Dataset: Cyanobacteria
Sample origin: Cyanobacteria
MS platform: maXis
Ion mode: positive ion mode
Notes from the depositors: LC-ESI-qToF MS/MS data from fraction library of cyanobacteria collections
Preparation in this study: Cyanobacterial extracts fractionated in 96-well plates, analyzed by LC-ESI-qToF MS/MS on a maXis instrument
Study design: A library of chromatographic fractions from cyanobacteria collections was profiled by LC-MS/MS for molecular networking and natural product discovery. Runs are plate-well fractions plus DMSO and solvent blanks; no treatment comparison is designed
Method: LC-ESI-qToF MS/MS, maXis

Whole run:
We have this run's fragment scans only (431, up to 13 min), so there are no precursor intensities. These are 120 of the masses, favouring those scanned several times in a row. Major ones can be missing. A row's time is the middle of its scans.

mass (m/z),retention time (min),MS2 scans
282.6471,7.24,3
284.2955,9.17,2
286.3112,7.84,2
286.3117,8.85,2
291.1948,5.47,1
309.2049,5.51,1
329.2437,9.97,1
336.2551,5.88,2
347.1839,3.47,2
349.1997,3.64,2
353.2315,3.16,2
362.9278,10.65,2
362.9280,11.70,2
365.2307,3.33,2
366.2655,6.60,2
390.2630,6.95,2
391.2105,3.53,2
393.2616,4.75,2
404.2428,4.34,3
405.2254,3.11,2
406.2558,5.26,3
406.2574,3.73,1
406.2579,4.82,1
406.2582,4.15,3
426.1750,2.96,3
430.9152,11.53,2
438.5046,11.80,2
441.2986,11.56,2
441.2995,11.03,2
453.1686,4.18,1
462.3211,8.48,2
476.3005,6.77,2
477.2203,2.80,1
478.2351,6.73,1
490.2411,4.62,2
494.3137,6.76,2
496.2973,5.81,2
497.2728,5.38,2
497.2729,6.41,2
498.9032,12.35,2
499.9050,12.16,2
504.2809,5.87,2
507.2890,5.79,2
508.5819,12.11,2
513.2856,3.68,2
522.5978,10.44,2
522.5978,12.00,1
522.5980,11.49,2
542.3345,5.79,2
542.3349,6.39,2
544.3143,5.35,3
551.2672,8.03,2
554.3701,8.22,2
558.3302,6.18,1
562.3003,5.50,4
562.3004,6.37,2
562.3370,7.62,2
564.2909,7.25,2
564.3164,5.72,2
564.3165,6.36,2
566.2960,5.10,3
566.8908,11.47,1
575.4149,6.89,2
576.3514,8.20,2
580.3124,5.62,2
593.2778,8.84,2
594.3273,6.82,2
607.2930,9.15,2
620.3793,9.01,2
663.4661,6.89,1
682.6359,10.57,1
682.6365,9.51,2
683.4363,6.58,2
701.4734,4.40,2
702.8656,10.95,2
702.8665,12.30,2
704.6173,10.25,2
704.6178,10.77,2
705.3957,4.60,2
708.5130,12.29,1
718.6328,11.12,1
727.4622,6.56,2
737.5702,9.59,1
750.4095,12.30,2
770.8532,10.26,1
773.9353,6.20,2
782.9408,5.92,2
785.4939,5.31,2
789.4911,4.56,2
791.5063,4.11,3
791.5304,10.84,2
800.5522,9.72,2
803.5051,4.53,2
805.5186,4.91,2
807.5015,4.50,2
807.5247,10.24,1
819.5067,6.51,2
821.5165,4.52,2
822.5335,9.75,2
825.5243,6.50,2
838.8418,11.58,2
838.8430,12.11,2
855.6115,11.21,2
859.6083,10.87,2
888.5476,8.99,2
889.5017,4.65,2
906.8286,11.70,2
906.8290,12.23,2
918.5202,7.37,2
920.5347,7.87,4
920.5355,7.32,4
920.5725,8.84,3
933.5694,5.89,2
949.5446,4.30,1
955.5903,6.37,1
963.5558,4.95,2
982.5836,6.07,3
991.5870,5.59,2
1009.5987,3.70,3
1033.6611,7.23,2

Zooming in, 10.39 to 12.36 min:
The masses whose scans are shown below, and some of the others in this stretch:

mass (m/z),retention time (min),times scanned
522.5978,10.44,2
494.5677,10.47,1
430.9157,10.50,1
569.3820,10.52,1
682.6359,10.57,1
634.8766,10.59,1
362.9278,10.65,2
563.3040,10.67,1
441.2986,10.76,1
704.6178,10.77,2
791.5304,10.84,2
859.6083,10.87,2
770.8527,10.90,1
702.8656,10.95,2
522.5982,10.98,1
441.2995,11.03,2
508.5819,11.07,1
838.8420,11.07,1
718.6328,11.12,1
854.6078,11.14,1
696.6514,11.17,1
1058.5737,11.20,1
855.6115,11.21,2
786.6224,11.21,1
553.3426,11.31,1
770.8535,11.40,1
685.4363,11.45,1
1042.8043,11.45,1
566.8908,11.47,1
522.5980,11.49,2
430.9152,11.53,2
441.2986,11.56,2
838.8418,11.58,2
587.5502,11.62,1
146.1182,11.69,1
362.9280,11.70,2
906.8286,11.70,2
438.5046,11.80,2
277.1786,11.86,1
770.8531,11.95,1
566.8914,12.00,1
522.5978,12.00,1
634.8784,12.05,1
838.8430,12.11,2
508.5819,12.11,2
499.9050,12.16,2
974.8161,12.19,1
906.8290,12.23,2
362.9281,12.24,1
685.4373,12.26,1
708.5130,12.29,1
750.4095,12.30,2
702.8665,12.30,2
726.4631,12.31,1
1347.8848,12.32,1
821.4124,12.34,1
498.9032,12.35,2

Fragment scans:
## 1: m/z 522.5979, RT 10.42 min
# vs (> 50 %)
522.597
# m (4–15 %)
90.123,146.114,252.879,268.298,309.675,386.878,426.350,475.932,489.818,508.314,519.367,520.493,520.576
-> Tentative composition C36H76N+. A better scan would help confirm this.

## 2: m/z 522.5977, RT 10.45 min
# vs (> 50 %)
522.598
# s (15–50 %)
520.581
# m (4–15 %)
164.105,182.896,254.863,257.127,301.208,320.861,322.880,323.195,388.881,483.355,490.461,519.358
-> Tentative composition C36H76N+.

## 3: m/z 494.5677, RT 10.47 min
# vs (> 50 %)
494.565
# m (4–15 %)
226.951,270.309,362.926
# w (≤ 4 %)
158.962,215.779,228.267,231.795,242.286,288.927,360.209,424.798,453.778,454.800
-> Tentative composition C34H72N+. A better scan would help confirm this.

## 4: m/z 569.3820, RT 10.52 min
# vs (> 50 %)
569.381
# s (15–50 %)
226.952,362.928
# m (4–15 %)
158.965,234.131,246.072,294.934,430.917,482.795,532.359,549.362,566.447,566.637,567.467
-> Tentative composition C33H54NaO6+. Another ion of the same compound would help confirm this.

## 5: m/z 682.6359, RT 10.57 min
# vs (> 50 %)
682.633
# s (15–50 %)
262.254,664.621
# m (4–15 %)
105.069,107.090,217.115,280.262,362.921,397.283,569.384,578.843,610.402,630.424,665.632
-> A weak lead: Cer 42:1;O4, C42H83NO5, [M+H]+.

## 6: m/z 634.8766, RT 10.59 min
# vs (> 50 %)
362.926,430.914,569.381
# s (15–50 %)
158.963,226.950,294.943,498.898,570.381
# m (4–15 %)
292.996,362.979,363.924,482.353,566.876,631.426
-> Likely salt cluster ion. A better scan would help confirm this.

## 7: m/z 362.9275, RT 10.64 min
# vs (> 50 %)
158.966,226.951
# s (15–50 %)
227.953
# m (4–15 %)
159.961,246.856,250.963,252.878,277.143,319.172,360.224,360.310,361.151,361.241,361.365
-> Likely salt cluster ion.

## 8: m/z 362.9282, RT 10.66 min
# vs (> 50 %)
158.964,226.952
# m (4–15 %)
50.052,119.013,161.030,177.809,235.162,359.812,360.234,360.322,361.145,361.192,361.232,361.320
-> Likely salt cluster ion.

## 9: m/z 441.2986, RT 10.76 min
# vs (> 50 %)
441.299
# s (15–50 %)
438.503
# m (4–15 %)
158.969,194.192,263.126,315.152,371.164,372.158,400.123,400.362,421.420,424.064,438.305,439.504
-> Tentative composition C26H42NaO4+. A better scan would help confirm this.

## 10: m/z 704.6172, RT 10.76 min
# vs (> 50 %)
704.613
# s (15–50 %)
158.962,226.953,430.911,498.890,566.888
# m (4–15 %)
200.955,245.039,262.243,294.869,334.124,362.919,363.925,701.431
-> Tentative composition C42H83NNaO5+. Another ion of the same compound would help confirm this. Some main peaks are unassigned, so the spectrum may be mixed.

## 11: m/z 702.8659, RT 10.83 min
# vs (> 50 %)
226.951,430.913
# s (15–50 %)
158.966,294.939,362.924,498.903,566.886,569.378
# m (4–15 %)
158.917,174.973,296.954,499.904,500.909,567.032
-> Likely salt cluster ion. A better scan would help confirm this.

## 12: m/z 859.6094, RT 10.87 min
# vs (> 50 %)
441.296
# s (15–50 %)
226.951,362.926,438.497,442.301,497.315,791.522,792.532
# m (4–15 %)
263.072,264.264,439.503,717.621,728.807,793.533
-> Ion formula C52H84NaO8+; adduct and structure open. A better scan would help confirm this.

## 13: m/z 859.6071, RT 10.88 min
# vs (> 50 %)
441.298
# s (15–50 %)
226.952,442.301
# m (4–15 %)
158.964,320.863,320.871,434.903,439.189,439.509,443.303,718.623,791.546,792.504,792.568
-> Ion formula C52H84NaO8+; adduct and structure open. A better scan would help confirm this.

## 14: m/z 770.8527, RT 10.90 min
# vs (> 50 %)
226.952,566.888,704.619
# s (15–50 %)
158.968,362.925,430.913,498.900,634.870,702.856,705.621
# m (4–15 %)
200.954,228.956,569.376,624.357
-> Likely salt cluster ion. A better scan would help confirm this.

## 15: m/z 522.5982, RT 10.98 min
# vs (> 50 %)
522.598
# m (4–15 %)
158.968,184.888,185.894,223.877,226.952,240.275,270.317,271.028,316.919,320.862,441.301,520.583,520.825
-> Tentative composition C36H76N+.

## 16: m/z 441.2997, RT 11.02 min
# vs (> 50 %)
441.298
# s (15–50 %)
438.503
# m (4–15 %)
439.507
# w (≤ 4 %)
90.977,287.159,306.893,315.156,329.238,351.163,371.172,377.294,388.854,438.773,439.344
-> Tentative composition C26H42NaO4+.

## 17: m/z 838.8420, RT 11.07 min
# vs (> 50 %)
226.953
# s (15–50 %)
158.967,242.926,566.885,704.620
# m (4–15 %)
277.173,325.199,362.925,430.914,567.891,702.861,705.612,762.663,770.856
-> Likely salt cluster ion. A better scan would help confirm this.

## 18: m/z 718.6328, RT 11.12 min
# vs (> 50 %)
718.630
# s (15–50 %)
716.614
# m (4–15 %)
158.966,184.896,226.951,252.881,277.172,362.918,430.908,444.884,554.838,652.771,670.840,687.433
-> Ion formula C43H85NNaO5+; adduct and structure open. Another ion of the same compound would help confirm this.

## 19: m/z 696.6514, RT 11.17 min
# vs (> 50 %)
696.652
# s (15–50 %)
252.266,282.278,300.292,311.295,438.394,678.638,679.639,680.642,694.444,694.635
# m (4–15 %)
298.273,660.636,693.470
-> Likely the lipid Cer 43:1;O4 (C43H85NO5, [M+H]+).
Peak assignments: 696.652 C43H86NO5+ precursor; 678.638 C43H84NO4+ (H2O lost); 660.636 C43H82NO3+ (2 H2O lost); 438.394 C27H52NO3+; 311.295 C20H39O2+; 300.292 C18H38NO2+; 298.273 C18H36NO2+; 282.278 C18H36NO+; 252.266 C17H34N+

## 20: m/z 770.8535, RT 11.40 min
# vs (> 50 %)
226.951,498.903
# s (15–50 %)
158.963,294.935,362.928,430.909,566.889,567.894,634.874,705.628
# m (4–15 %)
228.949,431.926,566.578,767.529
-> Likely salt cluster ion. A better scan would help confirm this.

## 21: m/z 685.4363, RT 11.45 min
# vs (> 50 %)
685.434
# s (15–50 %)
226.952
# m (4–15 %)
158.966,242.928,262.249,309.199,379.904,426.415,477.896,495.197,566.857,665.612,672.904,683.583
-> Ion formula C42H63NaO4P+; adduct and structure open. Another ion of the same compound would help confirm this.

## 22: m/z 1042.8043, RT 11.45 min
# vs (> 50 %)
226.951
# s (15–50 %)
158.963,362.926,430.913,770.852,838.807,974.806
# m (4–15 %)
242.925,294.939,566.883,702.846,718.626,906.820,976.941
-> Tentative composition C64H109NNaO8+. Another ion of the same compound would help confirm this. Some main peaks are unassigned, so the spectrum may be mixed.

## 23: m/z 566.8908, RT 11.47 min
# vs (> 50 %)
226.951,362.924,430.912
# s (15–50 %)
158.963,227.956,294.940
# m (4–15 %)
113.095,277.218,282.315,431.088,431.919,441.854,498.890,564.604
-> Likely salt cluster ion.

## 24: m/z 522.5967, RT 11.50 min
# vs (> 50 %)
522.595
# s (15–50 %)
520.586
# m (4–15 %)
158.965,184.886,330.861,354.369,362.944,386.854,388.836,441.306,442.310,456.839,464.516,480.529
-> Tentative composition C36H76N+.

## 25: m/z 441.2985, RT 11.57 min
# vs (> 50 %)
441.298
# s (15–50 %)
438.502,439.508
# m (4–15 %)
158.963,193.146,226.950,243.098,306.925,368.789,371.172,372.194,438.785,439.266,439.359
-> Ion formula C26H42NaO4+; adduct and structure open. A better scan would help confirm this.

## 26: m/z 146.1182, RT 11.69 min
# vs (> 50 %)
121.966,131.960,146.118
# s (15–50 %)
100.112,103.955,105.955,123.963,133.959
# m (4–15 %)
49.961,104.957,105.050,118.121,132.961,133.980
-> Likely inorganic or metal-containing ion.

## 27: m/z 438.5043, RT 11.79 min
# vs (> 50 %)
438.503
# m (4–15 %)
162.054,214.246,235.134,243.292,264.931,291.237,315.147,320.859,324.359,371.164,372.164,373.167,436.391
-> Tentative composition C30H64N+. A better scan would help confirm this.

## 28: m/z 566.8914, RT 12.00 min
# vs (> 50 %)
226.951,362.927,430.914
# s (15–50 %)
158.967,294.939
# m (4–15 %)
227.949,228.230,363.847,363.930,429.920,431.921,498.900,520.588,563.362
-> Likely salt cluster ion.

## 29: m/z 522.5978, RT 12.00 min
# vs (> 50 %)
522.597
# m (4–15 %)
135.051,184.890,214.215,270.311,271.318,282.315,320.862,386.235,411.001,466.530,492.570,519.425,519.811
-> Tentative composition C36H76N+.

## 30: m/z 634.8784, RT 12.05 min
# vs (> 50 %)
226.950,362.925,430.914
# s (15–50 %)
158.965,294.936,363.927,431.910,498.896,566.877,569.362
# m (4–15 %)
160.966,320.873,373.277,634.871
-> Likely salt cluster ion.

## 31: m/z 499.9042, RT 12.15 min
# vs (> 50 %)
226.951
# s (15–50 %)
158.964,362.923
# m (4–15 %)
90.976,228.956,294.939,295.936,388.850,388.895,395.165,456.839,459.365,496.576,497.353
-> Likely inorganic or metal-containing ion.

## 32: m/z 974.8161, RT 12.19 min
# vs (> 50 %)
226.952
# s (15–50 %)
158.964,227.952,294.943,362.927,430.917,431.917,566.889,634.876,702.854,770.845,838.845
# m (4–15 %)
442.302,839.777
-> Tentative composition C63H108NO6+. Some main peaks are unassigned, so the spectrum may be mixed.

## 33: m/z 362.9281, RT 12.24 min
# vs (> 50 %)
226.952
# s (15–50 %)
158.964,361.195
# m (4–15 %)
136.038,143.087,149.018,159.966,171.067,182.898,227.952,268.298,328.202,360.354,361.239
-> Likely salt cluster ion.

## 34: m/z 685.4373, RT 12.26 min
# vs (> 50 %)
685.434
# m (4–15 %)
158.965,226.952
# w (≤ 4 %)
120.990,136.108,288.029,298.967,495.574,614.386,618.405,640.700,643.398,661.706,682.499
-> Tentative composition C42H63NaO4P+. Another ion of the same compound would help confirm this.

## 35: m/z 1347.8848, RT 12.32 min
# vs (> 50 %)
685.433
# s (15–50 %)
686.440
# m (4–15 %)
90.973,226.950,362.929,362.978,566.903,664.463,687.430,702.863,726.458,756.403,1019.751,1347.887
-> Tentative composition C84H126NaO8P2+. Another ion of the same compound would help confirm this. Some main peaks are unassigned, so the spectrum may be mixed.

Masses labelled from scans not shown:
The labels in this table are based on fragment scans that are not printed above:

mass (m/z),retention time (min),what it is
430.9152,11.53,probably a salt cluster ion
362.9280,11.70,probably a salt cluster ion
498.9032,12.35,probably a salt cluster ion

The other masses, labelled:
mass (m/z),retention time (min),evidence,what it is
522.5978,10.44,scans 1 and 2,tentatively C36H76N+
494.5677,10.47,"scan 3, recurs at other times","tentatively C34H72N+ (perhaps background, or a peak's tail)"
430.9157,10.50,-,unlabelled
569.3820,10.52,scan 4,tentatively C33H54NaO6+
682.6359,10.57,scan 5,"tentatively Cer 42:1;O4, C42H83NO5 [M+H]+"
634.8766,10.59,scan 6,probably a salt cluster ion
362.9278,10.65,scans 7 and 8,probably a salt cluster ion
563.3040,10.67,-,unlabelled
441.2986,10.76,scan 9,tentatively C26H42NaO4+
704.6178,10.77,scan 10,tentatively C42H83NNaO5+ (the spectrum may be mixed)
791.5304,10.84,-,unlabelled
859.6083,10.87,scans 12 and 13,probably C52H84NaO8+
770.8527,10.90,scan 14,probably a salt cluster ion
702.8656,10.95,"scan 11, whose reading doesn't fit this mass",unlabelled
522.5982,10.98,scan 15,tentatively C36H76N+
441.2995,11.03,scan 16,tentatively C26H42NaO4+
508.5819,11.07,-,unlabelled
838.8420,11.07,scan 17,probably a salt cluster ion
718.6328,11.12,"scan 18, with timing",probably [M+Na]+ of the molecule that gives 696.6514 (likely Cer 43:1;O4)
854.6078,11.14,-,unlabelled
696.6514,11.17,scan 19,"likely Cer 43:1;O4, C43H85NO5 [M+H]+"
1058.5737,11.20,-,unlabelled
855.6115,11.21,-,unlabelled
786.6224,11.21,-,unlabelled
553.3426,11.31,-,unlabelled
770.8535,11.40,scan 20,probably a salt cluster ion
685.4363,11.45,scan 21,probably C42H63NaO4P+
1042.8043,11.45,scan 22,tentatively C64H109NNaO8+ (the spectrum may be mixed)
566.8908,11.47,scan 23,probably a salt cluster ion
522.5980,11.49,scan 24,tentatively C36H76N+
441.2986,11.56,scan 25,probably C26H42NaO4+
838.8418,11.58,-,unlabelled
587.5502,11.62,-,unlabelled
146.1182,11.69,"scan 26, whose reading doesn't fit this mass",unlabelled
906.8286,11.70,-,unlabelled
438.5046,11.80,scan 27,tentatively C30H64N+
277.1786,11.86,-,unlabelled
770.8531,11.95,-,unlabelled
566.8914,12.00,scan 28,probably a salt cluster ion
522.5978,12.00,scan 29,tentatively C36H76N+
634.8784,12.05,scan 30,probably a salt cluster ion
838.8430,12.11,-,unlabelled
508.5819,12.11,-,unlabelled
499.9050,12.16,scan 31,probably an inorganic or metal-containing ion
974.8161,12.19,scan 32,tentatively C63H108NO6+ (the spectrum may be mixed)
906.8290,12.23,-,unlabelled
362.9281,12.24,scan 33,probably a salt cluster ion
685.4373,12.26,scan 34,tentatively C42H63NaO4P+
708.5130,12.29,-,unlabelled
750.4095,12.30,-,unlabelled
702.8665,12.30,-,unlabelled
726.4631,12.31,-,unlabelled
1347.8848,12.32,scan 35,tentatively C84H126NaO8P2+ (the spectrum may be mixed)
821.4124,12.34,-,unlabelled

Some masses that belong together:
- At 11.17 min, 2 masses probably come from one molecule, likely Cer 43:1;O4 (C43H85NO5): 696.6514 [M+H]+ and 718.6328 [M+Na]+.